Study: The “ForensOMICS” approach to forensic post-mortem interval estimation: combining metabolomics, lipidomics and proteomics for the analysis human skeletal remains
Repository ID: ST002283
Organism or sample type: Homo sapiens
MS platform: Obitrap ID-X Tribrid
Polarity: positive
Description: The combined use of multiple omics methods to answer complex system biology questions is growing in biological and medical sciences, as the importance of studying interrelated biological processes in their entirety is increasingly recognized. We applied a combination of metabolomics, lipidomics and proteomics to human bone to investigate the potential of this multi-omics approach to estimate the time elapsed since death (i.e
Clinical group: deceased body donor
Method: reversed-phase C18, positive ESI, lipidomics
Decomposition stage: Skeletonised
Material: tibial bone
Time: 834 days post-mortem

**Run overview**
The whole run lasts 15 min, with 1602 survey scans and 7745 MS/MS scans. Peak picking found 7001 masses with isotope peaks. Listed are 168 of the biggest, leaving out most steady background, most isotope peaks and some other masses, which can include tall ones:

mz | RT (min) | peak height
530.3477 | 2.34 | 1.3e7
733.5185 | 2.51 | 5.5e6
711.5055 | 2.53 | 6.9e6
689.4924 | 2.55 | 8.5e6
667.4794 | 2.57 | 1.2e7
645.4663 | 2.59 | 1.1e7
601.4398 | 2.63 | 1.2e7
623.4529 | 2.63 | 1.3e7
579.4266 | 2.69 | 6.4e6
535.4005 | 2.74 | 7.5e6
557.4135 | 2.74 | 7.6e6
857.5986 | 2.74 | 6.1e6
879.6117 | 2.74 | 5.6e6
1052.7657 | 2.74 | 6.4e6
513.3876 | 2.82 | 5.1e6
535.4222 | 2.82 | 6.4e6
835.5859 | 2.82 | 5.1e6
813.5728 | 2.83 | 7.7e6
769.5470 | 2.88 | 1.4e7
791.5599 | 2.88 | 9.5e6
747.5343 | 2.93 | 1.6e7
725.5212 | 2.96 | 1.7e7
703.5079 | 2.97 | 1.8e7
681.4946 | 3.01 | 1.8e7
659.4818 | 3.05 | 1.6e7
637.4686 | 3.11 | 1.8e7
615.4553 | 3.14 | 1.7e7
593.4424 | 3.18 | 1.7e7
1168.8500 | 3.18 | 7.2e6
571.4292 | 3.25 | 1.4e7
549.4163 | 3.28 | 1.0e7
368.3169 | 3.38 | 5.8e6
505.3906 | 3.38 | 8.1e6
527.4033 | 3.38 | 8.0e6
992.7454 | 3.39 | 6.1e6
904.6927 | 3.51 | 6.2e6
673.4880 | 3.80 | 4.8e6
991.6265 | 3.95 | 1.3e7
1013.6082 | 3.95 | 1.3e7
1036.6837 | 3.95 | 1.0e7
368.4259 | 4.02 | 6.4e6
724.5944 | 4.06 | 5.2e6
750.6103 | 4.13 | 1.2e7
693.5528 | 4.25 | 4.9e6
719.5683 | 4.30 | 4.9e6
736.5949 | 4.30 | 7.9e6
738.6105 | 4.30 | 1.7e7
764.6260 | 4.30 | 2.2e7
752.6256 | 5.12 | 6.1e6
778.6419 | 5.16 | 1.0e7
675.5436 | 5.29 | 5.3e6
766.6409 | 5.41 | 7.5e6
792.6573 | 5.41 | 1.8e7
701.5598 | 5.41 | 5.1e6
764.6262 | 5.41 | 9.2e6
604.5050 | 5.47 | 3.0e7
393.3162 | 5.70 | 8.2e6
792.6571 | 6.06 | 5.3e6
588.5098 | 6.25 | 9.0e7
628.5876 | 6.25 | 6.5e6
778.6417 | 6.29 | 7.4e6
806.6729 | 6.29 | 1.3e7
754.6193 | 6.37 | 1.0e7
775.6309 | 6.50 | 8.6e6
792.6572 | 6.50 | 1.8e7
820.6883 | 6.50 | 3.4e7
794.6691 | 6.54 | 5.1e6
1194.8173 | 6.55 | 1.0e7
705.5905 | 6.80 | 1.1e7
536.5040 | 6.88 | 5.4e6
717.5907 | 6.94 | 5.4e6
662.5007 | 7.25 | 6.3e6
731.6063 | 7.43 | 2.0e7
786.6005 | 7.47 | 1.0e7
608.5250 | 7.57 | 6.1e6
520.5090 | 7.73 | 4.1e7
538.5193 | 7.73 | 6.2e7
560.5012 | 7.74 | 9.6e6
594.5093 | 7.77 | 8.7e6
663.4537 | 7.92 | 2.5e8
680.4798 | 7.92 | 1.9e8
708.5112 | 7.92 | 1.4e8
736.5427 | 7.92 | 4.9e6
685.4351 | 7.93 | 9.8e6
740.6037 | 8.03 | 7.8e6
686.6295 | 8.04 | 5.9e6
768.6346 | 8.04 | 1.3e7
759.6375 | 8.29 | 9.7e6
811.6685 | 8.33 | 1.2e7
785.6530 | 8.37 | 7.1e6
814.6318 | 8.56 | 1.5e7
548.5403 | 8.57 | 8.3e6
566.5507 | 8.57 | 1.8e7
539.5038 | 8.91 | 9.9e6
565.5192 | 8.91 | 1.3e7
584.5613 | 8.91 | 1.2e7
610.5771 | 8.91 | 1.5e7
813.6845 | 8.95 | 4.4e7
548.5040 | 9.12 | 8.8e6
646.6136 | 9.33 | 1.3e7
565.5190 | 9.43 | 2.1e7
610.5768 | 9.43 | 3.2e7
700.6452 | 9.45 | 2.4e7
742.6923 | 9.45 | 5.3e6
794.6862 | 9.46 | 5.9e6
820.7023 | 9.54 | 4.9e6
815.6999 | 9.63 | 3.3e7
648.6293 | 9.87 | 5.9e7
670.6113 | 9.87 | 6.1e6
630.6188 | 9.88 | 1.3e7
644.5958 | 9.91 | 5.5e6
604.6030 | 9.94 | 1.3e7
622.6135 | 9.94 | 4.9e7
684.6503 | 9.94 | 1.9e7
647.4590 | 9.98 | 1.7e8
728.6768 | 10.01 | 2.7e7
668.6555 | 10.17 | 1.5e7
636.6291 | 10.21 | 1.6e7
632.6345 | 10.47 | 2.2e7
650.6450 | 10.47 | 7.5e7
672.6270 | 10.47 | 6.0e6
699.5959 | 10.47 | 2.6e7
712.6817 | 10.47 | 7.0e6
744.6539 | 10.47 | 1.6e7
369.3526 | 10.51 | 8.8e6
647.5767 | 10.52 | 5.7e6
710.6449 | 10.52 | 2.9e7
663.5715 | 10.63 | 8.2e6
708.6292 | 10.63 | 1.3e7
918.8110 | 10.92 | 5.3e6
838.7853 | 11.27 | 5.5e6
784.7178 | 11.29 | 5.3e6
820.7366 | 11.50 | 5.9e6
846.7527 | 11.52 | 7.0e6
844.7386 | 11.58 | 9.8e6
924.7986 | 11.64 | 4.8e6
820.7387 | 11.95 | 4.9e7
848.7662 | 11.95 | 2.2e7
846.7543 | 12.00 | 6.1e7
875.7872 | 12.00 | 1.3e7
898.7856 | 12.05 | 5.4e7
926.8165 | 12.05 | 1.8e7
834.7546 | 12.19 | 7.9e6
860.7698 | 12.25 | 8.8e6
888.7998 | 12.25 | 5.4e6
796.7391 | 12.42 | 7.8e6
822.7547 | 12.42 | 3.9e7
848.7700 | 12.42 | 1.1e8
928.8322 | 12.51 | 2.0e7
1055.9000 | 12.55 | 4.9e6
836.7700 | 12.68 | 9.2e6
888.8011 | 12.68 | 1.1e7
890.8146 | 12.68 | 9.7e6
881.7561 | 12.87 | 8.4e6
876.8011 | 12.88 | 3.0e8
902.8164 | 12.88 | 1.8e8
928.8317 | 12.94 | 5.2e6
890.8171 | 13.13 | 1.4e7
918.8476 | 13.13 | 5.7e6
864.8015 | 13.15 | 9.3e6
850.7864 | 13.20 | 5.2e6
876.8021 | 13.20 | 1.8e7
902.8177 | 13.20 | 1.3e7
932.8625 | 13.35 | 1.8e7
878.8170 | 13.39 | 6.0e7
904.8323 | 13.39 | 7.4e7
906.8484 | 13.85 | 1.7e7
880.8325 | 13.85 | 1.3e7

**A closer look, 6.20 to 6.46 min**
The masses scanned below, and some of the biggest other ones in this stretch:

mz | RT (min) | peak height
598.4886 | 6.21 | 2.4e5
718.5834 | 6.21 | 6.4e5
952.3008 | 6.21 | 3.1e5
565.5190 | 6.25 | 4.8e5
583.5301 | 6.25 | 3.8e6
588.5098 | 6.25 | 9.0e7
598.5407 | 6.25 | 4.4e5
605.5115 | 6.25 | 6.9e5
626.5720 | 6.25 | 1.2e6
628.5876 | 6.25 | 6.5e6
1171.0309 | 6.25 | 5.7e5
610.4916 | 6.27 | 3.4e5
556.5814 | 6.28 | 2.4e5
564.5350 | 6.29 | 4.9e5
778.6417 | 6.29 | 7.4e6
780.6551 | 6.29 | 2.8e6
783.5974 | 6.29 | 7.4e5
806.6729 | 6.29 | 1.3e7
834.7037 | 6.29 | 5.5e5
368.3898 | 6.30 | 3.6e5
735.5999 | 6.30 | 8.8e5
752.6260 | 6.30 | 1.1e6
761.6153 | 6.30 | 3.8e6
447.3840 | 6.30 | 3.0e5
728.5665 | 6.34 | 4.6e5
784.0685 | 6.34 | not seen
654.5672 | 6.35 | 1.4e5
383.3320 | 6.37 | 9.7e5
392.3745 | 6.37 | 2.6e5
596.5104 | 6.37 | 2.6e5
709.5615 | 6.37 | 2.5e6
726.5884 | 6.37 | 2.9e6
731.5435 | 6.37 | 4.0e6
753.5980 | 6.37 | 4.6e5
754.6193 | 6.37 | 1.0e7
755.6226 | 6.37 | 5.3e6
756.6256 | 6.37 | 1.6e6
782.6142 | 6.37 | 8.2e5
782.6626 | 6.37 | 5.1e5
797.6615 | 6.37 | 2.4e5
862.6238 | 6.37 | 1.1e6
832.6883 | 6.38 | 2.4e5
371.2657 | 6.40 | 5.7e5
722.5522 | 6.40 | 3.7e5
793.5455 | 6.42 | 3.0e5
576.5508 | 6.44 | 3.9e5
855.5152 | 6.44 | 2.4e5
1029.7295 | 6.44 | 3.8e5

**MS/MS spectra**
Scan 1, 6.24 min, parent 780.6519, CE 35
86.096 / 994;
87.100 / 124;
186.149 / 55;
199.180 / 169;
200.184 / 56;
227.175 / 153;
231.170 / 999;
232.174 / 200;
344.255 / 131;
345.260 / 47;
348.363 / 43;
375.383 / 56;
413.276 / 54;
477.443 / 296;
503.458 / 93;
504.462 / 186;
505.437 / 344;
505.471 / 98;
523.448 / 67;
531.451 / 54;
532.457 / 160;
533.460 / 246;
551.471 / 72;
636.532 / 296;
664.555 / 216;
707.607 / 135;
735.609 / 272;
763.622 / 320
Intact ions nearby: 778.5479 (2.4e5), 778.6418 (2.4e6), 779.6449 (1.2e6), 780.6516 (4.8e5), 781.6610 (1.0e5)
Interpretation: Ion formula probably C44H84N5O6+. What was isolated is the M+2 isotope of that ion. Confidence 0.62.

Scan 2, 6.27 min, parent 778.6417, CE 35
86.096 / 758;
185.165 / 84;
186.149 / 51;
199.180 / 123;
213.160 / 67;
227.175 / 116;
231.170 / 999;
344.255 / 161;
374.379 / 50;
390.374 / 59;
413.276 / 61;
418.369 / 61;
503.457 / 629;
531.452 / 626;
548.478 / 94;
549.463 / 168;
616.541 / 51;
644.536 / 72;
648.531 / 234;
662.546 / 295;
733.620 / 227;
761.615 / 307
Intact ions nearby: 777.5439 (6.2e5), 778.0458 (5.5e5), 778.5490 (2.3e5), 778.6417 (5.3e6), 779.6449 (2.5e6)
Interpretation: Ion formula probably C44H84N5O6+. Confidence 0.78.
Fragment ions: 86.096 = C5H12N+; 185.165 = C10H21N2O+; 186.149 = C10H20NO2+; 199.180 = C11H23N2O+; 213.160 = C11H21N2O2+; 227.175 = C12H23N2O2+; 231.170 = C11H23N2O3+; 344.255 = C17H34N3O4+; 374.379 = C26H48N+; 390.374 = C26H48NO+; 413.276 = C20H37N4O5+; 418.369 = C27H48NO2+; 503.457 = C32H59N2O2+; 531.452 = C33H59N2O3+; 548.478 = C33H62N3O3+; 549.463 = C33H61N2O4+; 616.541 = C38H70N3O3+; 644.536 = C39H70N3O4+; 648.531 = C38H70N3O5+; 662.546 = C39H72N3O5+; 733.620 = C43H81N4O5+ (loss of CH3NO); 761.615 = C44H81N4O6+ (loss of NH3)

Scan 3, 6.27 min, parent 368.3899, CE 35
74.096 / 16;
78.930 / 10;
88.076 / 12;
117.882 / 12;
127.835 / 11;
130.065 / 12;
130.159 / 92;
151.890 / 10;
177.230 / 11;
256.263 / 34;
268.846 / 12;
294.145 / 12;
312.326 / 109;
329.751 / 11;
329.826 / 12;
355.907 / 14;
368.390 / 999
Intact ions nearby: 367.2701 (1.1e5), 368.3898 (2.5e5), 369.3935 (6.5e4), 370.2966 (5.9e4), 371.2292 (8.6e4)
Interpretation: Likely formula C24H49NO ([M+H]+, ion C24H50NO+). Confidence 0.91. Likely class: Fatty Acyls.
Ranked candidates for C24H49NO [M+H]+: N,N-dibutylhexadecanamide, CCCCCCCCCCCCCCCC(=O)N(CCCC)CCCC: 0.50; something else: 0.50
Fragment ions: 74.096 = C4H12N+; 88.076 = C4H10NO+; 130.159 = C8H20N+; 256.263 = C16H34NO+; 312.326 = C20H42NO+ (loss of C4H8); 368.390 = C24H50NO+ precursor

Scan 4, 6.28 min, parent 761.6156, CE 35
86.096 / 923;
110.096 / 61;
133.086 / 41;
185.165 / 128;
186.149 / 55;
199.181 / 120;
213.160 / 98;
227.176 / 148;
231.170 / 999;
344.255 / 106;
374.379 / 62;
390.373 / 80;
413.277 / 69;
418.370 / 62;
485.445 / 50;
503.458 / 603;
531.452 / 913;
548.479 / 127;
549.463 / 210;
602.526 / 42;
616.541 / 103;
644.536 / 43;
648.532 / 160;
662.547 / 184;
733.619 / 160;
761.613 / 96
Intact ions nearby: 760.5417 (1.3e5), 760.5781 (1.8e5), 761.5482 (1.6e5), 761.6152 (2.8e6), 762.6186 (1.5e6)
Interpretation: Appears at about the same time as scan 2, and together they fit one molecule, C44H80N4O6, as [M+NH4]+ there and [M+H]+ here. So this ion is probably C44H81N4O6+.
Fragment ions: 86.096 = C5H12N+; 110.096 = C7H12N+; 185.165 = C10H21N2O+; 186.149 = C10H20NO2+; 199.181 = C11H23N2O+; 213.160 = C11H21N2O2+; 227.176 = C12H23N2O2+; 231.170 = C11H23N2O3+; 390.373 = C26H48NO+; 485.445 = C32H57N2O+; 503.458 = C32H59N2O2+; 531.452 = C33H59N2O3+; 548.479 = C33H62N3O3+; 549.463 = C33H61N2O4+; 616.541 = C38H70N3O3+; 644.536 = C39H70N3O4+; 662.547 = C39H72N3O5+ (loss of C5H9NO); 733.619 = C43H81N4O5+ (loss of CO); 761.613 = C44H81N4O6+ precursor

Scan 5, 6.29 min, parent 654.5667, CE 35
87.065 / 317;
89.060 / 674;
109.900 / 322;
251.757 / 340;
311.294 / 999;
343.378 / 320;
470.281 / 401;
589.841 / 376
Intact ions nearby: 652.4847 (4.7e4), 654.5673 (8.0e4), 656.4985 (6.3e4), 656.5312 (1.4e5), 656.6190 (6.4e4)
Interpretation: Ion formula probably C39H76NO6+.

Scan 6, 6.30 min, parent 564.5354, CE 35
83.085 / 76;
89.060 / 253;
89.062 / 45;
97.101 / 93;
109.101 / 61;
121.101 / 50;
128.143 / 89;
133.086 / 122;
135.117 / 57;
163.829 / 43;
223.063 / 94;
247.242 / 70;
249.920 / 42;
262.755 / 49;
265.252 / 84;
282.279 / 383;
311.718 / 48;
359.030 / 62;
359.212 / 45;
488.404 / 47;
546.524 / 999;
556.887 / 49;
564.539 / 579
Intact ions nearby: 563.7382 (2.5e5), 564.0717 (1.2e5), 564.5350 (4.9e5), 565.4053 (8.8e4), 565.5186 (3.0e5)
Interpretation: Neutral losses: H2O to 546.524. By mass alone: 135.117 C10H15+, 128.143 C8H18N+, 121.101 C9H13+, 109.101 C8H13+, 97.101 C7H13+, 89.060 C4H9O2+, 83.085 C6H11+.

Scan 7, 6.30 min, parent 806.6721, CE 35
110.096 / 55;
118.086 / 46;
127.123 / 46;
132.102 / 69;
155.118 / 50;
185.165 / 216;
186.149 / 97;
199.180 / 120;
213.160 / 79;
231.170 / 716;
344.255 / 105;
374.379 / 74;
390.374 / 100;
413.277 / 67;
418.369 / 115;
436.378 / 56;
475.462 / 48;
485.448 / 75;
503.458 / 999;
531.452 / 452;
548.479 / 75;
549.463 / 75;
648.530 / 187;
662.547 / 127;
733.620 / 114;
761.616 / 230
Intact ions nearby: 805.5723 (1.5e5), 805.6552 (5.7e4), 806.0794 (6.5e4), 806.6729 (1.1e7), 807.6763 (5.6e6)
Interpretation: Neutral losses: C2H7N to 761.616. By mass alone: 132.102 C6H14NO2+, 110.096 C7H12N+.

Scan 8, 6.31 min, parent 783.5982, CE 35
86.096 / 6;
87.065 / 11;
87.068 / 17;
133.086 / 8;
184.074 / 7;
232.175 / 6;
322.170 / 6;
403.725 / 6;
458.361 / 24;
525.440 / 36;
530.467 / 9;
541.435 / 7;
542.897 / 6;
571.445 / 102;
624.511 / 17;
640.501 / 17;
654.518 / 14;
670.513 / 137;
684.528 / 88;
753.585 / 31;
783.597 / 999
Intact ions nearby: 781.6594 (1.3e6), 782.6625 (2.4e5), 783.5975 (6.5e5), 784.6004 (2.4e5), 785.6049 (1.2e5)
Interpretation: Appears at about the same time as scan 2, and the two masses fit one molecule, C44H80N4O6, as [M+NH4]+ there and [M+Na]+ here. So this ion is probably C44H80N4NaO6+.
Fragment ions: 86.096 = C5H12N+; 753.585 = C43H78N4NaO5+ (loss of CH2O); 783.597 = C44H80N4NaO6+ precursor

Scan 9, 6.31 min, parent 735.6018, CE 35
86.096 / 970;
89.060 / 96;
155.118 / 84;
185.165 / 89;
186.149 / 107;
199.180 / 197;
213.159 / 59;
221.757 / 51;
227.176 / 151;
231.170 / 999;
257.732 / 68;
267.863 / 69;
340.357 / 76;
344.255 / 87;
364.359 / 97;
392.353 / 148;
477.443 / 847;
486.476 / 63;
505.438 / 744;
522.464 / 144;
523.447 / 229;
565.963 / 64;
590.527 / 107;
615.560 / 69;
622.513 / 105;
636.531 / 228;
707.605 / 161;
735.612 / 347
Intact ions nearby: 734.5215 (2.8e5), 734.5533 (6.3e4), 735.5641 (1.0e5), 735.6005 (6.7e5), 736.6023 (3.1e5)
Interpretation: Neutral losses: CO to 707.605. By mass alone: 155.118 C8H15N2O+, 89.060 C4H9O2+, 86.096 C5H12N+. Formula candidates: C40H84N2O7P+ 0.36.

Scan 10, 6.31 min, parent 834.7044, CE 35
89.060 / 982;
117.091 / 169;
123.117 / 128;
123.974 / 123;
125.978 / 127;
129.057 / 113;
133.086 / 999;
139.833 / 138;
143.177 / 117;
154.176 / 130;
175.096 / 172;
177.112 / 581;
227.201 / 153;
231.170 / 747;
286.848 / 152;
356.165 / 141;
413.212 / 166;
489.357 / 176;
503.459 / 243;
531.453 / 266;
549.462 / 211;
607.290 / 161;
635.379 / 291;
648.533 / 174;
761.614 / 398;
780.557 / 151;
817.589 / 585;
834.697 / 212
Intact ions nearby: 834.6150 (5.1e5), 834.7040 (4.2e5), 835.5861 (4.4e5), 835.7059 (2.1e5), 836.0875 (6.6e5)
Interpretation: By mass alone: 123.117 C9H15+, 117.091 C6H13O2+, 89.060 C4H9O2+. The spectrum may be mixed.

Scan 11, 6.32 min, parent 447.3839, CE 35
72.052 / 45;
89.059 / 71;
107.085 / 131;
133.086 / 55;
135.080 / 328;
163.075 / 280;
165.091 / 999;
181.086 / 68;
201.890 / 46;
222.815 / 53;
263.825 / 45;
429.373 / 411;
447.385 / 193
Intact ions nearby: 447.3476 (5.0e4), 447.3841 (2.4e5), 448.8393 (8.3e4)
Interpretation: The ion is C29H51O3+. Confidence 1.00. Likely class: Prenol lipids.
Fragment ions: 107.085 = C8H11+; 135.080 = C9H11O+; 163.075 = C10H11O2+; 165.091 = C10H13O2+; 181.086 = C10H13O3+; 429.373 = C29H49O2+ (loss of H2O); 447.385 = C29H51O3+ precursor

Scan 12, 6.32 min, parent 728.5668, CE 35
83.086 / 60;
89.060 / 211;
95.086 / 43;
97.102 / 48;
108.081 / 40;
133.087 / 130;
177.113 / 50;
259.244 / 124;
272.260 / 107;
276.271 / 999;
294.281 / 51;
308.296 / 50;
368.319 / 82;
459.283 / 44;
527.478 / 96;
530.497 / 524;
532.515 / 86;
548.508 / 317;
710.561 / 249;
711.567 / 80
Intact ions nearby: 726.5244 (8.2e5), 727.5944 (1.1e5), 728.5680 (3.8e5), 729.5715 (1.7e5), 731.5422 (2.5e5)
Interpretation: The ion is C41H78NO9+.

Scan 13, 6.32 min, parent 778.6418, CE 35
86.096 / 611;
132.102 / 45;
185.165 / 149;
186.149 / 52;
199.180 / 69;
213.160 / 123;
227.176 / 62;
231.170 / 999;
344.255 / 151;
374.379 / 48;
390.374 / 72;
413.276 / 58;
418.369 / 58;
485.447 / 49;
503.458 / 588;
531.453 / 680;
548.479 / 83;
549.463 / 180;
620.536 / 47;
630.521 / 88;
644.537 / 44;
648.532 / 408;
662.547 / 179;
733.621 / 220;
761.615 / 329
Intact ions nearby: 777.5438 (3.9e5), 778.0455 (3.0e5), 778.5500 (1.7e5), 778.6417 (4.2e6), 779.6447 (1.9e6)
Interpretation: Ion formula probably C44H84N5O6+. Confidence 0.78.
Fragment ions: 86.096 = C5H12N+; 132.102 = C6H14NO2+; 185.165 = C10H21N2O+; 186.149 = C10H20NO2+; 199.180 = C11H23N2O+; 213.160 = C11H21N2O2+; 227.176 = C12H23N2O2+; 231.170 = C11H23N2O3+; 374.379 = C26H48N+; 390.374 = C26H48NO+; 413.276 = C20H37N4O5+; 418.369 = C27H48NO2+; 485.447 = C32H57N2O+; 503.458 = C32H59N2O2+; 531.453 = C33H59N2O3+; 548.479 = C33H62N3O3+; 549.463 = C33H61N2O4+; 620.536 = C37H70N3O4+; 644.537 = C39H70N3O4+; 662.547 = C39H72N3O5+; 733.621 = C43H81N4O5+ (loss of CH3NO); 761.615 = C44H81N4O6+ (loss of NH3)

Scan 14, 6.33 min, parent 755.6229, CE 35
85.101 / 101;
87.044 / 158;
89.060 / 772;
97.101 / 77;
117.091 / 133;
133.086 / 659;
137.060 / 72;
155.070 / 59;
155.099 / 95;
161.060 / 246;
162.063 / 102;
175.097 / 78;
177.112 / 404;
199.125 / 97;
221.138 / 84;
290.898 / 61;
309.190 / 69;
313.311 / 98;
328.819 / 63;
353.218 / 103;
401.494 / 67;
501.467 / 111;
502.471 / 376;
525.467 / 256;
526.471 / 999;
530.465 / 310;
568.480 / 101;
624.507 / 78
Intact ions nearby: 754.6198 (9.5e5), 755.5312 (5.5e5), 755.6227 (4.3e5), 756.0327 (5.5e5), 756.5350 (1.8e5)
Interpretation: Likely formula C44H80O8 ([M+NH4]+, ion C44H84NO8+). What was isolated is the M+1 isotope of that ion. Confidence 0.75. The spectrum may be mixed.

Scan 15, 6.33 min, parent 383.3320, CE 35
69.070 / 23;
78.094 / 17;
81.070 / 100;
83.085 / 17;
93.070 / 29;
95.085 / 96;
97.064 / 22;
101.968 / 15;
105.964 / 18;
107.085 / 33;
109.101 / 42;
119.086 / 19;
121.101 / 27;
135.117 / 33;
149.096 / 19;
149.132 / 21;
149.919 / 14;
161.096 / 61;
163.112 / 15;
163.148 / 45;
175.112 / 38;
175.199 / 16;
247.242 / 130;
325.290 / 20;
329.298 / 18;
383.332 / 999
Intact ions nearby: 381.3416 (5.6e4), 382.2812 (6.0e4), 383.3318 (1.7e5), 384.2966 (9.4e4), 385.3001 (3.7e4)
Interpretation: Level 3: C27H42O | [M+H]+ | Cholest-4,6-Dien-3-One or isomer | CC(C)CCCC(C)C1CCC2C3C=CC4=CC(=O)CCC4(C)C3CCC12C The spectrum does not separate it from CC(C)CCCC(C)C1CCC2C3=CC=C4CC(=O)CCC4(C)C3CCC21C. Compound class: Steroids and steroid derivatives.
Fragment ions: 81.070 = C6H9+; 83.085 = C6H11+; 95.085 = C7H11+; 97.064 = C6H9O+; 107.085 = C8H11+; 109.101 = C8H13+; 121.101 = C9H13+; 135.117 = C10H15+; 149.096 = C10H13O+; 149.132 = C11H17+; 161.096 = C11H13O+; 163.112 = C11H15O+; 163.148 = C12H19+; 175.112 = C12H15O+; 247.242 = C18H31+; 383.332 = C27H43O+ precursor

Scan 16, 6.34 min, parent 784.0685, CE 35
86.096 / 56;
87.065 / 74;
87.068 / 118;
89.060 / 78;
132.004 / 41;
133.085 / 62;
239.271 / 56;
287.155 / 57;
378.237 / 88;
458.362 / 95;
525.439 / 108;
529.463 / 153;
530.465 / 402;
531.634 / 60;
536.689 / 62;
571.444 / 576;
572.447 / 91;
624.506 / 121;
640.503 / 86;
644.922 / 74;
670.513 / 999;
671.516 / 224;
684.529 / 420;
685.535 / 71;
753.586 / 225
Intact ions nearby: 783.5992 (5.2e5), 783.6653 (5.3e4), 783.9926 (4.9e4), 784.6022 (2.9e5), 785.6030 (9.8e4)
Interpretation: By mass alone: 89.060 C4H9O2+, 86.096 C5H12N+.

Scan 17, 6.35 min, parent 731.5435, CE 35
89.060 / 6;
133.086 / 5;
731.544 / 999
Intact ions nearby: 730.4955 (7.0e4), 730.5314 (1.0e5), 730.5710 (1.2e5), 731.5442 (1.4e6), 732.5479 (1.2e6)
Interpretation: Ion formula probably C40H77NO8P+. What was isolated is the M+1 isotope of that ion. Confidence 0.76.

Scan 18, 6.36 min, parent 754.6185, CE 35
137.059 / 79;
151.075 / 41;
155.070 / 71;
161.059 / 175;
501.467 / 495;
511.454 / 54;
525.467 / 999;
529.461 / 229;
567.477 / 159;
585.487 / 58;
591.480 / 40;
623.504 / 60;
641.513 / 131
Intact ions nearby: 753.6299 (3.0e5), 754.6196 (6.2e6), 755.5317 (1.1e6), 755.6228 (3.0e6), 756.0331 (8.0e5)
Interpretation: Ion formula probably C44H84NO8+. This scan alone may not settle the call. Much of the strong signal is not assigned to this ion.

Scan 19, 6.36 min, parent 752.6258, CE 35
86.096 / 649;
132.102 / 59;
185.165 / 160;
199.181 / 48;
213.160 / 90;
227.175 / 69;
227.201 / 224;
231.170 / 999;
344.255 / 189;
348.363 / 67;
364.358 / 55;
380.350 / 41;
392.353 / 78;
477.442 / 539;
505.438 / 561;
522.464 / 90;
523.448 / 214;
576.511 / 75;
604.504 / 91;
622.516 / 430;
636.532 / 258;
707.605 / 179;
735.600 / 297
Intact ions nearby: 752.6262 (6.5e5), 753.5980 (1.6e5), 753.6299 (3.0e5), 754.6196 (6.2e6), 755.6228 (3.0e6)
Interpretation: Ion formula probably C42H82N5O6+. Confidence 0.53.
Fragment ions: 86.096 = C5H12N+; 132.102 = C6H14NO2+; 185.165 = C10H21N2O+; 199.181 = C11H23N2O+; 213.160 = C11H21N2O2+; 227.175 = C12H23N2O2+; 227.201 = C14H27O2+; 231.170 = C11H23N2O3+; 344.255 = C17H34N3O4+; 348.363 = C24H46N+; 364.358 = C24H46NO+; 392.353 = C25H46NO2+; 477.442 = C30H57N2O2+; 505.438 = C31H57N2O3+; 523.448 = C31H59N2O4+; 604.504 = C36H66N3O4+; 636.532 = C37H70N3O5+; 707.605 = C41H79N4O5+ (loss of CH3NO); 735.600 = C42H79N4O6+ (loss of NH3)

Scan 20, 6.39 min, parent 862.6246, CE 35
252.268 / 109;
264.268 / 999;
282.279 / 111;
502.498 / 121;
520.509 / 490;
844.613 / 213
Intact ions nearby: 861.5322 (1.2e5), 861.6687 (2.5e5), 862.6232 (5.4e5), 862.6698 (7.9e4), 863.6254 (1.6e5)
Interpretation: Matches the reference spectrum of Hex2Cer 18:1;O2/16:0: C46H87NO13, ion [M+H]+. Double-bond positions are not determined.
Fragment ions: 252.268 = C17H34N+; 264.268 = C18H34N+; 282.279 = C18H36NO+; 502.498 = C34H64NO+; 520.509 = C34H66NO2+

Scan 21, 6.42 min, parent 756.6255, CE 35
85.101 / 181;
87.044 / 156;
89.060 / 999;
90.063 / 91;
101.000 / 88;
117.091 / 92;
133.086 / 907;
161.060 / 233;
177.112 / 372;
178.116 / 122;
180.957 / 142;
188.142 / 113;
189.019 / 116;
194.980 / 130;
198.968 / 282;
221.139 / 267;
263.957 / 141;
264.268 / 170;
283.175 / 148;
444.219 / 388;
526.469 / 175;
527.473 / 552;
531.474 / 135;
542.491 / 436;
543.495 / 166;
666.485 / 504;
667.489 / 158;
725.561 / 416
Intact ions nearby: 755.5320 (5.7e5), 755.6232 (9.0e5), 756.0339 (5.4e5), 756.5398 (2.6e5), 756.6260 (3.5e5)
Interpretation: By mass alone: 117.091 C6H13O2+, 89.060 C4H9O2+, 87.044 C4H7O2+, 85.101 C6H13+. The spectrum may be mixed.

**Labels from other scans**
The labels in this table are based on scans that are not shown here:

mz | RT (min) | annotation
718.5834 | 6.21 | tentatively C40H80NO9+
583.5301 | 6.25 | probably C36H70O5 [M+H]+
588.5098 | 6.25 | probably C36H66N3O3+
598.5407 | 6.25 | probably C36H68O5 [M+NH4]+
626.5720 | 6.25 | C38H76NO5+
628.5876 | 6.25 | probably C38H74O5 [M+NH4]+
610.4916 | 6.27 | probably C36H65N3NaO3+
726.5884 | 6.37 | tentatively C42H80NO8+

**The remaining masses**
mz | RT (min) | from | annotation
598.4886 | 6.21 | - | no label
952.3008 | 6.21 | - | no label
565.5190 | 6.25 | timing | probably [M+H-H2O]+ of the molecule that gives 583.5301 (C36H70O5)
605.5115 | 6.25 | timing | probably [M+Na]+ of the molecule that gives 583.5301 (C36H70O5)
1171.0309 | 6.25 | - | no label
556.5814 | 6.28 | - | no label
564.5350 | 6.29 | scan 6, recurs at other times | no label (perhaps background, or a peak's tail)
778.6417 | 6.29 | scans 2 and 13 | tentatively C44H84N5O6+, which with 761.6153 and 783.5974 fits [M+NH4]+ of C44H80N4O6
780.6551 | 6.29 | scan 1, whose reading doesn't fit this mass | no label
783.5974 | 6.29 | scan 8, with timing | probably [M+Na]+ of the molecule that gives 778.6417 (tentatively C44H80N4O6)
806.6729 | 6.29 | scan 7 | no label
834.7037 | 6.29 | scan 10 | no label
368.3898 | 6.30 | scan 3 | probably C24H49NO [M+H]+
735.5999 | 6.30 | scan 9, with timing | probably an in-source fragment of the molecule that gives 752.6260 (tentatively C42H82N5O6+)
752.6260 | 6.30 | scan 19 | tentatively C42H82N5O6+
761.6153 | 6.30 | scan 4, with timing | probably [M+H]+ of the molecule that gives 778.6417 (tentatively C44H80N4O6)
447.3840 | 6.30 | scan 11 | C29H51O3+
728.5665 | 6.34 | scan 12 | probably C41H78NO9+
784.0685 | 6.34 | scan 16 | no label
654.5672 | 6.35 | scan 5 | tentatively C39H76NO6+
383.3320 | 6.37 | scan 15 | tentatively Cholest-4,6-Dien-3-One or an isomer, C27H42O [M+H]+
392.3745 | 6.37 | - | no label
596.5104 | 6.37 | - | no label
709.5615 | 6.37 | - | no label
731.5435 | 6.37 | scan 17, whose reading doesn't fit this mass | no label
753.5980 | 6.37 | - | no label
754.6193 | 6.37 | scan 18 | tentatively C44H84NO8+ (the spectrum may be mixed)
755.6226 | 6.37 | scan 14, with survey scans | probably an isotope peak of 754.6193
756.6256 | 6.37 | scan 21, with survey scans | probably an isotope peak of 754.6193
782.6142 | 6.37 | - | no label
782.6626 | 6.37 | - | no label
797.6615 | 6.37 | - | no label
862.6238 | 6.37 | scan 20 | putatively Hex2Cer 18:1;O2/16:0, C46H87NO13 [M+H]+
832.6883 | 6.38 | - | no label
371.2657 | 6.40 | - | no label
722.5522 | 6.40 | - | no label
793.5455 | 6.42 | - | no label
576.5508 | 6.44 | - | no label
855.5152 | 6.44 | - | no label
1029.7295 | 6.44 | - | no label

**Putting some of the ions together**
- At 6.25 min, 3 masses probably come from one molecule, C36H70O5: 583.5301 [M+H]+, 605.5115 [M+Na]+ and 565.5190 [M+H-H2O]+.
- At 6.29 min, 3 masses probably come from one molecule, C44H80N4O6: 778.6417 [M+NH4]+, 761.6153 [M+H]+ and 783.5974 [M+Na]+.